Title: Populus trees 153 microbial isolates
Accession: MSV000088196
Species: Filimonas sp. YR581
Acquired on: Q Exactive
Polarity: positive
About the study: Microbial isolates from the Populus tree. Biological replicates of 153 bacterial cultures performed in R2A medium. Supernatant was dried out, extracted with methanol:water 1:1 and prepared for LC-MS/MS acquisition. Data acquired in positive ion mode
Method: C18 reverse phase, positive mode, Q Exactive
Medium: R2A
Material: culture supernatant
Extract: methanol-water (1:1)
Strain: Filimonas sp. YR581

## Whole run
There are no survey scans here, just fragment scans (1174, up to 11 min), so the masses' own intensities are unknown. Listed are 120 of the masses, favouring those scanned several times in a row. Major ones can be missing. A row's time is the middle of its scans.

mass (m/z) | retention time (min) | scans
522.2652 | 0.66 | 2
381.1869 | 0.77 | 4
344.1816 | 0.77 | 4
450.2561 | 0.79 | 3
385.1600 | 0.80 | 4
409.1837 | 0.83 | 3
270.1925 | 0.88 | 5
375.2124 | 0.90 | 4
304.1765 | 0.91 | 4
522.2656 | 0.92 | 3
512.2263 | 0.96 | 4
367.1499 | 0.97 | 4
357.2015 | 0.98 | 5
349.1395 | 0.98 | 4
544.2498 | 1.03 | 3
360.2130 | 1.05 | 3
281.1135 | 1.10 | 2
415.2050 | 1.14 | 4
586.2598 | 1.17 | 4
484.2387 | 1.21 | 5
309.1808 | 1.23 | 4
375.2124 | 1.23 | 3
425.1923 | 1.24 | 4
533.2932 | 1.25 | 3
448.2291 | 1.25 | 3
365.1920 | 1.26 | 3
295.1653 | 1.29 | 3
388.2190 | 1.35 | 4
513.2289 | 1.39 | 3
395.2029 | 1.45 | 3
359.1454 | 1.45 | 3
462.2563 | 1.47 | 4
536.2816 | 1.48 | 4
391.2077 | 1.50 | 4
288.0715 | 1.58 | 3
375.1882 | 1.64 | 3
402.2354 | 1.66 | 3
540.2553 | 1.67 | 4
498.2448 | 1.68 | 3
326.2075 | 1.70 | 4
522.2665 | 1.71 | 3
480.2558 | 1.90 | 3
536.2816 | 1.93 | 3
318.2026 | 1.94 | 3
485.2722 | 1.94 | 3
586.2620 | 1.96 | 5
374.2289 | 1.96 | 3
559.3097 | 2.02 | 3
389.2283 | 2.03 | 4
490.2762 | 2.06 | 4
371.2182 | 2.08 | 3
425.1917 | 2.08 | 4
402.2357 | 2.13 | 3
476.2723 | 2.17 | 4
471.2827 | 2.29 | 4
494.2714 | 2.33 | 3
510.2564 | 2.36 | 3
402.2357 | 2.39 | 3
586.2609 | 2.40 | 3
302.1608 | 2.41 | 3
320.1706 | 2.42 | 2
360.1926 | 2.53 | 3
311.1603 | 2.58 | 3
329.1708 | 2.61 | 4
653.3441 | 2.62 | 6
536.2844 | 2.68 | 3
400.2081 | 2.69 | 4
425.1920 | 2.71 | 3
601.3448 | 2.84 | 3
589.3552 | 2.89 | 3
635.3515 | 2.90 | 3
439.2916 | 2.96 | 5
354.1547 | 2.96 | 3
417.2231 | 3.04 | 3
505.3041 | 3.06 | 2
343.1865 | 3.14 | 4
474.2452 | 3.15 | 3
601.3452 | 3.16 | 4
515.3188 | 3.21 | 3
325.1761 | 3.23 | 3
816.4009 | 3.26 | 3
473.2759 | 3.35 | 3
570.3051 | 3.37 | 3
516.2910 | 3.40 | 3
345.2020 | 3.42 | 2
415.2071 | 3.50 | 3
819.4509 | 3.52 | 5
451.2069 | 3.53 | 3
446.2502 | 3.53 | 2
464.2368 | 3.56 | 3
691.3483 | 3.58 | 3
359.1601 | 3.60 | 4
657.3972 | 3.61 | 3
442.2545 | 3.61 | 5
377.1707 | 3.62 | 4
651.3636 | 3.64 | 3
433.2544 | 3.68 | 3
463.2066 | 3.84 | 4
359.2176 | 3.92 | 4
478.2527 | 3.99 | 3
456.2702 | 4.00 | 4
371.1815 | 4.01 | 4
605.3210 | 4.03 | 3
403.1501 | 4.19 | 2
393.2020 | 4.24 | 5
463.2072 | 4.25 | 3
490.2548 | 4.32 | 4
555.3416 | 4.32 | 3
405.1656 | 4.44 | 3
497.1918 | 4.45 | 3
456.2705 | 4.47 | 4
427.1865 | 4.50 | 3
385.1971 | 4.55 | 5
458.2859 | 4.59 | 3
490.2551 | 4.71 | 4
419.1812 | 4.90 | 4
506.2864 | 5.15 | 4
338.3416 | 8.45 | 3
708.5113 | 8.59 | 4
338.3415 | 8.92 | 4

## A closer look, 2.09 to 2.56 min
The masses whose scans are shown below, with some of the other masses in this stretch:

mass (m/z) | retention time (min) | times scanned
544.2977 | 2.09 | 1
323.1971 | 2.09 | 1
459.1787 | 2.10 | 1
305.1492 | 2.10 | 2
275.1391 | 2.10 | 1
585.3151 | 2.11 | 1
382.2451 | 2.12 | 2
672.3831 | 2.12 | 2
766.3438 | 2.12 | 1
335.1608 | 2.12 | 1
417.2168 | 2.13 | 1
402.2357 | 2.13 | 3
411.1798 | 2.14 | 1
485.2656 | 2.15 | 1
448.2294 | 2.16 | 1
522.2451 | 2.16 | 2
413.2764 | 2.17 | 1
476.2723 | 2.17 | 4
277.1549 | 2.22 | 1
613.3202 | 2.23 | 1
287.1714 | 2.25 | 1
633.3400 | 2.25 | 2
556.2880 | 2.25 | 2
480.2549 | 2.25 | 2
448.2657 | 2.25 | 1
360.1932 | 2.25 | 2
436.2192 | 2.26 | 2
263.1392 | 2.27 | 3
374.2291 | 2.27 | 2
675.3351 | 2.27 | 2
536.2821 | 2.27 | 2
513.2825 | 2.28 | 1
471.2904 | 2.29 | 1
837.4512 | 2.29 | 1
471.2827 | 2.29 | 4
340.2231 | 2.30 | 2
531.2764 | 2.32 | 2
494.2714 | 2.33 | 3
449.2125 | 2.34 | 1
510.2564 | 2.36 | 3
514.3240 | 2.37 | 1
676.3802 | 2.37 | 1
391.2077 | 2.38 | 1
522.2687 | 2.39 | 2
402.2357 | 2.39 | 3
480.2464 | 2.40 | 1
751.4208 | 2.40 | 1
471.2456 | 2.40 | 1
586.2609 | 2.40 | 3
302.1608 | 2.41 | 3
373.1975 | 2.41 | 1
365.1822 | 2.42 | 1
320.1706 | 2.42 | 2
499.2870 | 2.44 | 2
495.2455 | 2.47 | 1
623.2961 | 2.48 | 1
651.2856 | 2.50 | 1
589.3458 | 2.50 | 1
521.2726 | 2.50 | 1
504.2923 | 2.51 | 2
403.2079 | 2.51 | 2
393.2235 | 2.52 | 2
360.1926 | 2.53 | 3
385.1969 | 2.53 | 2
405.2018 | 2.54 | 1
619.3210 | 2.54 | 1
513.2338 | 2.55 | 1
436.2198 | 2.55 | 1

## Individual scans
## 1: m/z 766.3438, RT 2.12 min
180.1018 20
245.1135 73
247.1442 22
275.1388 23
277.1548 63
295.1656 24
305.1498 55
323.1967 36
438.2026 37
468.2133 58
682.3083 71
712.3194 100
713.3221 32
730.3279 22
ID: Formula: undetermined. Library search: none.

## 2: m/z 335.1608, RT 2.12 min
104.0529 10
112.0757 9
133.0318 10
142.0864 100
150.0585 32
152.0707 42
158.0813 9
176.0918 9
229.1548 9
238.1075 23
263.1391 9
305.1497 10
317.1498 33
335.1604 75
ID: Ion formula probably C17H23N2O5+. Estimated probability 0.56.
Peak formulas, by exact mass: 335.1604: precursor; 317.1498: C17H21N2O4+ (H2O lost); 305.1497: C16H21N2O4+ (CH2O lost); 263.1391: C14H19N2O3+ (C3H4O2 lost); 238.1075: C12H16NO4+ (C5H7NO lost); 176.0918: C7H14NO4+; 158.0813: C7H12NO3+; 152.0707: C8H10NO2+; 142.0864: C7H12NO2+; 112.0757: C6H10NO+

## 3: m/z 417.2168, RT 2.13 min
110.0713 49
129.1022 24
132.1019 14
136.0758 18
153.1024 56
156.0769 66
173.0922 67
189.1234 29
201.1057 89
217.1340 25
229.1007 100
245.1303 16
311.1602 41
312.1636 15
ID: Likely formula C18H32N4O5S ([M+H]+, ion C18H33N4O5S+). A better scan would help confirm this. Estimated probability 0.84.
Peak formulas, by exact mass: 311.1602: C15H23N2O5+; 217.1340: C13H17N2O+; 201.1057: C9H17N2OS+; 189.1234: C8H17N2O3+; 173.0922: C7H13N2O3+; 156.0769: C6H10N3O2+; 153.1024: C8H13N2O+; 136.0758: C8H10NO+; 132.1019: C6H14NO2+; 110.0713: C5H8N3+

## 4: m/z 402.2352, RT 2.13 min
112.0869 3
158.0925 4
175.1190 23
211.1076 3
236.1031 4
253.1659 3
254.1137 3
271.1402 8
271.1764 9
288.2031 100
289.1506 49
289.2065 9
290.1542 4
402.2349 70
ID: Ion formula probably C17H32N5O6+. Estimated probability 0.76.
Peak formulas, by exact mass: 402.2349: precursor; 289.1506: C11H21N4O5+; 288.2031: C12H26N5O3+; 271.1764: C12H23N4O3+; 271.1402: C11H19N4O4+; 175.1190: C6H15N4O2+

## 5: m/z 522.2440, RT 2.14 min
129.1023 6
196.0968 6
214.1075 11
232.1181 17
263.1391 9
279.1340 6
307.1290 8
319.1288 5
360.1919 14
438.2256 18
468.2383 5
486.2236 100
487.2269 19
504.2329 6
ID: Likely formula C25H35N3O9 ([M+H]+, ion C25H36N3O9+). Estimated probability 0.93.
Peak formulas, by exact mass: 504.2329: C25H34N3O8+ (H2O lost); 486.2236: C25H32N3O7+ (2 H2O lost); 360.1919: C19H26N3O4+; 319.1288: C16H19N2O5+; 307.1290: C15H19N2O5+; 279.1340: C14H19N2O4+; 263.1391: C14H19N2O3+; 232.1181: C10H18NO5+; 214.1075: C10H16NO4+; 196.0968: C10H14NO3+

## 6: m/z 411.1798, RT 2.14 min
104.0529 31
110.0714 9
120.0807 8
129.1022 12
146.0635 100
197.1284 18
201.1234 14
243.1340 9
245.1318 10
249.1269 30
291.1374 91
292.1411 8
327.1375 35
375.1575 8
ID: Likely formula C16H30N2O8S ([M+H]+, ion C16H31N2O8S+). Estimated probability 0.74.
Peak formulas, by exact mass: 375.1575: C16H27N2O6S+ (2 H2O lost); 327.1375: C15H23N2O4S+; 291.1374: C12H23N2O4S+; 249.1269: C10H21N2O3S+; 245.1318: C11H21N2O2S+; 243.1340: C11H19N2O4+; 201.1234: C9H17N2O3+; 197.1284: C10H17N2O2+; 146.0635: C6H12NOS+; 104.0529: C4H10NS+

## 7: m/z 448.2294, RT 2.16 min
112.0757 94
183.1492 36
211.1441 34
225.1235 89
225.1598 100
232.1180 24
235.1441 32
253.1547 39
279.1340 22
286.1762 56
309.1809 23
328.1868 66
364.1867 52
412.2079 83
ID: Likely formula C19H33N3O9 ([M+H]+, ion C19H34N3O9+). Estimated probability 0.81.
Peak formulas, by exact mass: 412.2079: C19H30N3O7+ (2 H2O lost); 364.1867: C18H26N3O5+; 328.1868: C15H26N3O5+; 309.1809: C16H25N2O4+; 286.1762: C13H24N3O4+; 253.1547: C13H21N2O3+; 235.1441: C13H19N2O2+; 232.1180: C10H18NO5+; 225.1598: C12H21N2O2+; 225.1235: C11H17N2O3+; 211.1441: C11H19N2O2+; 183.1492: C10H19N2O+; 112.0757: C6H10NO+

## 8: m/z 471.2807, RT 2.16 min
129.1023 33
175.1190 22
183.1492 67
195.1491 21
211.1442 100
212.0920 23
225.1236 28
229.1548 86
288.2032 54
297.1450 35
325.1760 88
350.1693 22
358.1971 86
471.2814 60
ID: Likely formula C22H38N4O7 ([M+H]+, ion C22H39N4O7+). Estimated probability 0.98.
Peak formulas, by exact mass: 471.2814: precursor; 358.1971: C16H28N3O6+; 325.1760: C16H25N2O5+; 297.1450: C14H21N2O5+; 229.1548: C11H21N2O3+; 225.1236: C11H17N2O3+; 212.0920: C10H14NO4+; 211.1442: C11H19N2O2+; 195.1491: C11H19N2O+; 183.1492: C10H19N2O+; 175.1190: C6H15N4O2+

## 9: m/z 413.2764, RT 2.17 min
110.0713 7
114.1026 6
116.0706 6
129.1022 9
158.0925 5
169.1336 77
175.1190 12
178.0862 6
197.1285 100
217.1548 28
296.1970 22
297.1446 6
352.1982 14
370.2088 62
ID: Likely formula C20H36N4O5 ([M+H]+, ion C20H37N4O5+). Estimated probability 0.99.
Peak formulas, by exact mass: 352.1982: C18H28N2O5+•; 297.1446: C14H21N2O5+; 296.1970: C15H26N3O3+; 217.1548: C10H21N2O3+; 197.1285: C10H17N2O2+; 178.0862: C10H12NO2+; 175.1190: C6H15N4O2+; 169.1336: C9H17N2O+; 158.0925: C6H12N3O2+; 116.0706: C5H10NO2+; 114.1026: C5H12N3+; 110.0713: C5H8N3+

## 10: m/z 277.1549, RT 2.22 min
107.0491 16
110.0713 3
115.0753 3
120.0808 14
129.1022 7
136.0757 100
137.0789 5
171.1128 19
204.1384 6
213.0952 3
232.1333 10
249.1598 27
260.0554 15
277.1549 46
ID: Ion formula C15H21N2O3+; adduct and structure open. Estimated probability 1.00. Likely class: Carboxylic acids and derivatives.
Peak formulas, by exact mass: 277.1549: precursor; 249.1598: C14H21N2O2+ (CO lost); 232.1333: C14H18NO2+ (CH3NO lost); 204.1384: C13H18NO+ (C2H3NO2 lost); 171.1128: C8H15N2O2+; 136.0757: C8H10NO+; 107.0491: C7H7O+

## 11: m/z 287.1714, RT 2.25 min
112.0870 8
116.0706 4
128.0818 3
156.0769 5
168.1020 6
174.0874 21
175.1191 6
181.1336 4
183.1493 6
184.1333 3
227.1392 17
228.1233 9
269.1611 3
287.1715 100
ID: Likely formula C12H22N4O4 ([M+H]+, ion C12H23N4O4+). Estimated probability 0.98.
Peak formulas, by exact mass: 287.1715: precursor; 269.1611: C12H21N4O3+ (H2O lost); 228.1233: C11H18NO4+ (CH5N3 lost); 227.1392: C11H19N2O3+ (CH4N2O lost); 184.1333: C10H18NO2+; 183.1493: C10H19N2O+; 181.1336: C10H17N2O+; 175.1191: C6H15N4O2+; 174.0874: C6H12N3O3+; 168.1020: C9H14NO2+; 156.0769: C6H10N3O2+; 128.0818: C5H10N3O+; 116.0706: C5H10NO2+; 112.0870: C5H10N3+

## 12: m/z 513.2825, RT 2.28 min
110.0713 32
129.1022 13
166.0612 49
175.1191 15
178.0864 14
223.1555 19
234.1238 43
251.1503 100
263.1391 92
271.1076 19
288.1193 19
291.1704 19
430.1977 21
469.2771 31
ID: Likely formula C26H36N6O5 ([M+H]+, ion C26H37N6O5+). Estimated probability 0.94.
Peak formulas, by exact mass: 430.1977: C20H26N6O5+•; 291.1704: C16H23N2O3+; 271.1076: C15H15N2O3+; 263.1391: C14H19N2O3+; 251.1503: C12H19N4O2+; 234.1238: C12H16N3O2+; 223.1555: C11H19N4O+; 178.0864: C10H12NO2+; 175.1191: C6H15N4O2+; 166.0612: C7H8N3O2+; 110.0713: C5H8N3+
Chance of each structure for C26H36N6O5 [M+H]+: Angiotensin I/II (5-8), CCC(C)C(N)C(=O)NC(Cc1cnc[nH]1)C(=O)N1CCCC1C(=O)NC(Cc1ccccc1)C(=O)O, p=0.11; CC(C)CC(N)C(=O)NC(Cc1cnc[nH]1)C(=O)N1CCCC1C(=O)NC(Cc1ccccc1)C(=O)O (in silico), p=0.03; none of these, p=0.86

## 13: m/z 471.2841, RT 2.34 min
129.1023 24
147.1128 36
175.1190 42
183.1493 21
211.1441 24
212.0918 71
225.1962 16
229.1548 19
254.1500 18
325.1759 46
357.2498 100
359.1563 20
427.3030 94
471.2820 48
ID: Likely formula C22H38N4O7 ([M+H]+, ion C22H39N4O7+). Estimated probability 0.81.
Peak formulas, by exact mass: 471.2820: precursor; 359.1563: C14H23N4O7+; 357.2498: C17H33N4O4+; 325.1759: C16H25N2O5+; 254.1500: C12H20N3O3+; 229.1548: C11H21N2O3+; 225.1962: C13H25N2O+; 212.0918: C10H14NO4+; 211.1441: C11H19N2O2+; 183.1493: C10H19N2O+; 175.1190: C6H15N4O2+; 147.1128: C6H15N2O2+

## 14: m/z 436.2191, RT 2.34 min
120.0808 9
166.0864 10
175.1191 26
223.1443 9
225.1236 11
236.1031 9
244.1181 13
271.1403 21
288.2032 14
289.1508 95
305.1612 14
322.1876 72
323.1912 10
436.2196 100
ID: Likely formula C20H29N5O6 ([M+H]+, ion C20H30N5O6+). Estimated probability 0.93.
Peak formulas, by exact mass: 436.2196: precursor; 322.1876: C15H24N5O3+; 305.1612: C15H21N4O3+; 289.1508: C11H21N4O5+; 288.2032: C12H26N5O3+; 271.1403: C11H19N4O4+; 244.1181: C11H18NO5+; 236.1031: C11H14N3O3+; 225.1236: C11H17N2O3+; 223.1443: C12H19N2O2+; 175.1191: C6H15N4O2+; 166.0864: C9H12NO2+

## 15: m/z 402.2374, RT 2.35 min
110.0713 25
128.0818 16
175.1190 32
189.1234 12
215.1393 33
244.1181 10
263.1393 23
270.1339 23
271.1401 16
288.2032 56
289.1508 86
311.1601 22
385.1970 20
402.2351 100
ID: Low-mass fragments fit 128.0818 C5H10N3O+, 110.0713 C5H8N3+. Possible markers: 110.0713 (histidine immonium). Formula: undetermined. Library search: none.

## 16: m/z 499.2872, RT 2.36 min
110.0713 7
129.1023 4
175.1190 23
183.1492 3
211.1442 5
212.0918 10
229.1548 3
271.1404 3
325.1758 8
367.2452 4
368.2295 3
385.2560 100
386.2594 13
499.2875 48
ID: Ion formula probably C22H39N6O7+. Estimated probability 0.55.
Peak formulas, by exact mass: 499.2875: precursor; 385.2560: C17H33N6O4+; 325.1758: C16H25N2O5+; 212.0918: C10H14NO4+; 211.1442: C11H19N2O2+; 175.1190: C6H15N4O2+; 110.0713: C5H8N3+

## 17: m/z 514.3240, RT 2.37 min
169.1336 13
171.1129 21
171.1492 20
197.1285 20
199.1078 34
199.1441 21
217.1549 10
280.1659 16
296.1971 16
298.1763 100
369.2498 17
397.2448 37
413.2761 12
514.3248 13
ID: Likely formula C24H43N5O7 ([M+H]+, ion C24H44N5O7+). Estimated probability 0.99.
Peak formulas, by exact mass: 514.3248: precursor; 413.2761: C20H37N4O5+; 397.2448: C19H33N4O5+; 369.2498: C18H33N4O4+; 298.1763: C14H24N3O4+; 296.1971: C15H26N3O3+; 280.1659: C14H22N3O3+; 217.1549: C10H21N2O3+; 199.1441: C10H19N2O2+; 199.1078: C9H15N2O3+; 197.1285: C10H17N2O2+; 171.1492: C9H19N2O+; 171.1129: C8H15N2O2+; 169.1336: C9H17N2O+
Chance of each structure for C24H43N5O7 [M+H]+: CC(C)C(NC(=O)C(NC(=O)C(NC(=O)C1CCCN1C(=O)C(N)C(C)O)C(C)C)C(C)C)C(=O)O (in silico), p=0.11; none of these, p=0.89

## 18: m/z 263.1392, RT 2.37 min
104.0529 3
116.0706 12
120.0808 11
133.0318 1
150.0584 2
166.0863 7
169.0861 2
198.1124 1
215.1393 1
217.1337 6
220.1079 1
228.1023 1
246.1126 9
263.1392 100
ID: Ion formula C14H19N2O3+; adduct and structure open. Estimated probability 1.00.
Peak formulas, by exact mass: 263.1392: precursor; 246.1126: C14H16NO3+ (NH3 lost); 228.1023: C14H14NO2+ (H2O + NH3 lost); 217.1337: C13H17N2O+ (CH2O2 lost); 198.1124: C10H16NO3+ (C4H3N lost); 169.0861: C9H13O3+ (C5H6N2 lost); 166.0863: C9H12NO2+ (C5H7NO lost); 116.0706: C5H10NO2+

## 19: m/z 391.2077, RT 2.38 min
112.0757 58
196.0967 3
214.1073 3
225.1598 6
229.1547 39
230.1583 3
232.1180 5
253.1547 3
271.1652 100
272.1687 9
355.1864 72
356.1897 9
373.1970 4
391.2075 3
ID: Likely formula C17H30N2O8 ([M+H]+, ion C17H31N2O8+). Estimated probability 0.93.
Peak formulas, by exact mass: 391.2075: precursor; 355.1864: C17H27N2O6+ (2 H2O lost); 271.1652: C13H23N2O4+; 232.1180: C10H18NO5+; 229.1547: C11H21N2O3+; 225.1598: C12H21N2O2+; 112.0757: C6H10NO+

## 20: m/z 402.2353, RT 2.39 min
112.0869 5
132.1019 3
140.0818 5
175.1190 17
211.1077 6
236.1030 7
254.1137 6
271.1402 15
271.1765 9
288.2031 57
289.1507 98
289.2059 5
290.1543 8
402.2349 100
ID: Ion formula probably C17H32N5O6+. Estimated probability 0.76.
Peak formulas, by exact mass: 402.2349: precursor; 289.1507: C11H21N4O5+; 288.2031: C12H26N5O3+; 271.1765: C12H23N4O3+; 271.1402: C11H19N4O4+; 254.1137: C11H16N3O4+; 211.1077: C10H15N2O3+; 175.1190: C6H15N4O2+; 140.0818: C6H10N3O+; 112.0869: C5H10N3+

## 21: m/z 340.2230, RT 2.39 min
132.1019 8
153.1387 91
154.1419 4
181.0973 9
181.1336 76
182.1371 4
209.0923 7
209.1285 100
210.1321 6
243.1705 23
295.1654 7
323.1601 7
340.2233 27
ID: Likely formula C17H29N3O4 ([M+H]+, ion C17H30N3O4+). Estimated probability 0.98.
Peak formulas, by exact mass: 340.2233: precursor; 295.1654: C15H23N2O4+ (C2H7N lost); 243.1705: C12H23N2O3+ (C5H7NO lost); 209.1285: C11H17N2O2+; 209.0923: C10H13N2O3+; 181.1336: C10H17N2O+; 181.0973: C9H13N2O2+; 153.1387: C9H17N2+; 132.1019: C6H14NO2+

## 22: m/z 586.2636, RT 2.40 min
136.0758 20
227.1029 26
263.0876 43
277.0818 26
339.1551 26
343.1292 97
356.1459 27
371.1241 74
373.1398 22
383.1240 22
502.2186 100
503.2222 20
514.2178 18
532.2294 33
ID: Low-mass fragments fit 136.0758 C8H10NO+. Possible markers: 136.0758 (tyrosine immonium). Formula: undetermined. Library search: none.

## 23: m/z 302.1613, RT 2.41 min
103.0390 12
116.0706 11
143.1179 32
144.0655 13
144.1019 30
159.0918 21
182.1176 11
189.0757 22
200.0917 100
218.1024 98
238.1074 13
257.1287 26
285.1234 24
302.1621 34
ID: Ion formula probably C14H24NO6+. A better scan would help confirm this. Estimated probability 0.60.
Peak formulas, by exact mass: 302.1621: precursor; 238.1074: C12H16NO4+; 218.1024: C9H16NO5+ (C5H8O lost); 200.0917: C9H14NO4+; 189.0757: C8H13O5+; 182.1176: C10H16NO2+; 144.1019: C7H14NO2+; 144.0655: C6H10NO3+; 116.0706: C5H10NO2+; 103.0390: C4H7O3+

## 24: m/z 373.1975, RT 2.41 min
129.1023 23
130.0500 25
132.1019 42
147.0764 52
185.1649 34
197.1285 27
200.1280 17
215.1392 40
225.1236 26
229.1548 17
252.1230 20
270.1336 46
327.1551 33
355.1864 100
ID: Ion formula probably C17H29N2O7+. Estimated probability 0.66.
Peak formulas, by exact mass: 355.1864: C17H27N2O6+ (H2O lost); 327.1551: C15H23N2O6+ (C2H6O lost); 270.1336: C13H20NO5+; 252.1230: C13H18NO4+; 229.1548: C11H21N2O3+; 225.1236: C11H17N2O3+; 215.1392: C10H19N2O3+; 200.1280: C10H18NO3+; 197.1285: C10H17N2O2+; 185.1649: C10H21N2O+; 147.0764: C5H11N2O3+; 132.1019: C6H14NO2+; 130.0500: C5H8NO3+

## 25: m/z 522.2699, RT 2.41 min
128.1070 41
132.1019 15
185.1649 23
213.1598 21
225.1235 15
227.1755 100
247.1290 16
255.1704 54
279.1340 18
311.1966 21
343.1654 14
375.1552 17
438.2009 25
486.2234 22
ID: Low-mass fragments fit 132.1019 C6H14NO2+, 128.1070 C7H14NO+. Formula: undetermined. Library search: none.

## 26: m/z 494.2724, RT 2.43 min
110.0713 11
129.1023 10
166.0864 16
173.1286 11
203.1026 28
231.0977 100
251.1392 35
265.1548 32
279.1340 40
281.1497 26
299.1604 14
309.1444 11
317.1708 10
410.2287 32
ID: Ion formula probably C21H40N3O10+. A better scan would help confirm this. Estimated probability 0.75.
Peak formulas, by exact mass: 410.2287: C20H32N3O6+; 317.1708: C14H25N2O6+; 299.1604: C14H23N2O5+; 265.1548: C14H21N2O3+; 251.1392: C13H19N2O3+; 231.0977: C9H15N2O5+; 203.1026: C8H15N2O4+; 173.1286: C8H17N2O2+; 166.0864: C9H12NO2+; 110.0713: C5H8N3+

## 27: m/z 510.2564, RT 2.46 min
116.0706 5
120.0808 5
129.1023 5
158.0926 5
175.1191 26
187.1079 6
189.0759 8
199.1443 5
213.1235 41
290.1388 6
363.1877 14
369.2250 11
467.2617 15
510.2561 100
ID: Low-mass fragments fit 158.0926 C6H12N3O2+, 116.0706 C5H10NO2+. Formula: undetermined. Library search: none.

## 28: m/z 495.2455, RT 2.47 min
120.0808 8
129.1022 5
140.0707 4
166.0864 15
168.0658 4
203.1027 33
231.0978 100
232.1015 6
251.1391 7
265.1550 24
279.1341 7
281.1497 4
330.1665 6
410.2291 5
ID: Likely formula C23H34N4O8 ([M+H]+, ion C23H35N4O8+). Estimated probability 0.97.
Peak formulas, by exact mass: 410.2291: C20H32N3O6+ (C3H3NO2 lost); 330.1665: C14H24N3O6+; 281.1497: C14H21N2O4+; 279.1341: C14H19N2O4+; 265.1550: C14H21N2O3+; 251.1391: C13H19N2O3+; 231.0978: C9H15N2O5+; 203.1027: C8H15N2O4+; 166.0864: C9H12NO2+; 140.0707: C7H10NO2+
Chance of each structure for C23H34N4O8 [M+H]+: CC(C)C(NC(=O)C(CCC(=O)O)NC(=O)C(N)C(C)O)C(=O)NC(Cc1ccccc1)C(=O)O (in silico), p=0.17; none of these, p=0.83

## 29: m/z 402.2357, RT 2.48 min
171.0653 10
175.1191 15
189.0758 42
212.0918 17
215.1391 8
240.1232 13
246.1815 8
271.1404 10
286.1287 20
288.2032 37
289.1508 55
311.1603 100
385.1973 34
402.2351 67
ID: Ion formula probably C17H32N5O6+. A better scan would help confirm this. Estimated probability 0.70.
Peak formulas, by exact mass: 402.2351: precursor; 311.1603: C15H23N2O5+ (C2H9N3O lost); 289.1508: C11H21N4O5+; 288.2032: C12H26N5O3+; 286.1287: C13H20NO6+; 271.1404: C11H19N4O4+; 246.1815: C11H24N3O3+; 240.1232: C12H18NO4+; 215.1391: C10H19N2O3+; 212.0918: C10H14NO4+; 189.0758: C8H13O5+; 175.1191: C6H15N4O2+; 171.0653: C8H11O4+

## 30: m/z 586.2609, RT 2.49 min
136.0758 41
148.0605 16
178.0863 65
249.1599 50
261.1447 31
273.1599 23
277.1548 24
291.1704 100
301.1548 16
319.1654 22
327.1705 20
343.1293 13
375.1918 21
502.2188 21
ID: Ion formula probably C26H40N3O12+. Estimated probability 0.55.
Peak formulas, by exact mass: 502.2188: C25H32N3O8+; 375.1918: C20H27N2O5+; 327.1705: C19H23N2O3+; 319.1654: C17H23N2O4+; 301.1548: C17H21N2O3+; 291.1704: C16H23N2O3+; 277.1548: C15H21N2O3+; 273.1599: C16H21N2O2+; 261.1447: C11H21N2O5+; 249.1599: C14H21N2O2+; 178.0863: C10H12NO2+; 148.0605: C5H10NO4+; 136.0758: C8H10NO+

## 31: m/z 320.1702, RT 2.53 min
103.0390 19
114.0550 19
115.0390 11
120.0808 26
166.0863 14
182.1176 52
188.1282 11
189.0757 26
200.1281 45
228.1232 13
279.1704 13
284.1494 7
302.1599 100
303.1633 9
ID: Likely formula C14H25NO7 ([M+H]+, ion C14H26NO7+). Estimated probability 0.97.
Peak formulas, by exact mass: 302.1599: C14H24NO6+ (H2O lost); 284.1494: C14H22NO5+ (2 H2O lost); 228.1232: C11H18NO4+ (C3H8O3 lost); 200.1281: C10H18NO3+; 189.0757: C8H13O5+; 188.1282: C9H18NO3+; 182.1176: C10H16NO2+; 166.0863: C9H12NO2+; 115.0390: C5H7O3+; 114.0550: C5H8NO2+; 103.0390: C4H7O3+

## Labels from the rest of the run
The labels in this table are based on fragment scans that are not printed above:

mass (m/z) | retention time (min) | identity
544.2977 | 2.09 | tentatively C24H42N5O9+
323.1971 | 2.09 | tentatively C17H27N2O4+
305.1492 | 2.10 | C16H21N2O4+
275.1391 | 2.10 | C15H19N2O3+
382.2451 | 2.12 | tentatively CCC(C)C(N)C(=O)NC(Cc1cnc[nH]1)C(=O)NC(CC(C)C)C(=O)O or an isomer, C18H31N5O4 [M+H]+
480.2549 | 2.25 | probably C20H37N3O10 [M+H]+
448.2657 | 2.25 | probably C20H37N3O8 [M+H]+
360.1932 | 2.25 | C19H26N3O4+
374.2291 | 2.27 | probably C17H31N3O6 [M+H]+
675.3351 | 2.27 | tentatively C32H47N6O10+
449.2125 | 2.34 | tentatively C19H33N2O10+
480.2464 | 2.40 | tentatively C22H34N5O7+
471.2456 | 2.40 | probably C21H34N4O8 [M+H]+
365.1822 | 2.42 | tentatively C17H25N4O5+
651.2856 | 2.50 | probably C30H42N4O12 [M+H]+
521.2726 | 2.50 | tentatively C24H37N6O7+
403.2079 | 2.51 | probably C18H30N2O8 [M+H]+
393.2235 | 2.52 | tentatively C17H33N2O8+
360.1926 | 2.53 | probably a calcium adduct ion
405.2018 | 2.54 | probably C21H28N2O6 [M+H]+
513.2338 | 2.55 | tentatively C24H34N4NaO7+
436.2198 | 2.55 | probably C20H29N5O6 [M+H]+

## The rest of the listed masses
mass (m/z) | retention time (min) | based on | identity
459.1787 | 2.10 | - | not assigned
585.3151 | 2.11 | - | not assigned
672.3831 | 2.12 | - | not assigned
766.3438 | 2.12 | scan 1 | not assigned
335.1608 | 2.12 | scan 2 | tentatively C17H23N2O5+
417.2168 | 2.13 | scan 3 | probably C18H32N4O5S [M+H]+
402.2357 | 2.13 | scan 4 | tentatively C17H32N5O6+
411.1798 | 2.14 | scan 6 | probably C16H30N2O8S [M+H]+
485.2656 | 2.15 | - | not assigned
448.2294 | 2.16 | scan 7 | probably C19H33N3O9 [M+H]+
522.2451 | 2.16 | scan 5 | probably C25H35N3O9 [M+H]+
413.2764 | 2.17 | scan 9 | probably C20H36N4O5 [M+H]+
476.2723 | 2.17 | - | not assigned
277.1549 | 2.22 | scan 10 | C15H21N2O3+
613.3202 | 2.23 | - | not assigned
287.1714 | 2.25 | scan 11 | probably C12H22N4O4 [M+H]+
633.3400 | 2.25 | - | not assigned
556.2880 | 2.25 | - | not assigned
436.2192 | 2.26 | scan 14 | probably C20H29N5O6 [M+H]+
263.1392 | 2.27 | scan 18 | C14H19N2O3+
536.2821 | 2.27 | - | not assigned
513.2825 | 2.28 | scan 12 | probably C26H36N6O5 [M+H]+
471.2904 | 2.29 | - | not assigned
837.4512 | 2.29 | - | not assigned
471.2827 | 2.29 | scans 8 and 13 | probably C22H38N4O7 [M+H]+
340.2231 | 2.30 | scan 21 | probably C17H29N3O4 [M+H]+
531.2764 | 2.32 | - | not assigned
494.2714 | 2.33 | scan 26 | tentatively C21H40N3O10+
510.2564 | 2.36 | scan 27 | not assigned
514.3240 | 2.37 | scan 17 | probably C24H43N5O7 [M+H]+
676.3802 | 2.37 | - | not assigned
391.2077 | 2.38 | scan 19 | probably C17H30N2O8 [M+H]+
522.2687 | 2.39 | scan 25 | not assigned
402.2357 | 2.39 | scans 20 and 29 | tentatively C17H32N5O6+
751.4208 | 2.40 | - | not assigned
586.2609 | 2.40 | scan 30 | tentatively C26H40N3O12+
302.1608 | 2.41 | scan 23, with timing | probably [M+H-H2O]+ of the molecule that gives 320.1706 (C14H25NO7)
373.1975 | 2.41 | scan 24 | tentatively C17H29N2O7+
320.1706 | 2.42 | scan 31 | probably C14H25NO7 [M+H]+
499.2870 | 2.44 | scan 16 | tentatively C22H39N6O7+
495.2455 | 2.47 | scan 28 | probably C23H34N4O8 [M+H]+
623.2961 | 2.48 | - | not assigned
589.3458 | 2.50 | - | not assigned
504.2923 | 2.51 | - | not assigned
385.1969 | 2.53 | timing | probably [M+H-H2O]+ of the molecule that gives 403.2079 (C18H30N2O8)
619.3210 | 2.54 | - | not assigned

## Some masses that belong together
- At 2.42 min, 2 masses probably come from one molecule, C14H25NO7: 320.1706 [M+H]+ and 302.1608 [M+H-H2O]+.
- At 2.51 min, 2 masses probably come from one molecule, C18H30N2O8: 403.2079 [M+H]+ and 385.1969 [M+H-H2O]+.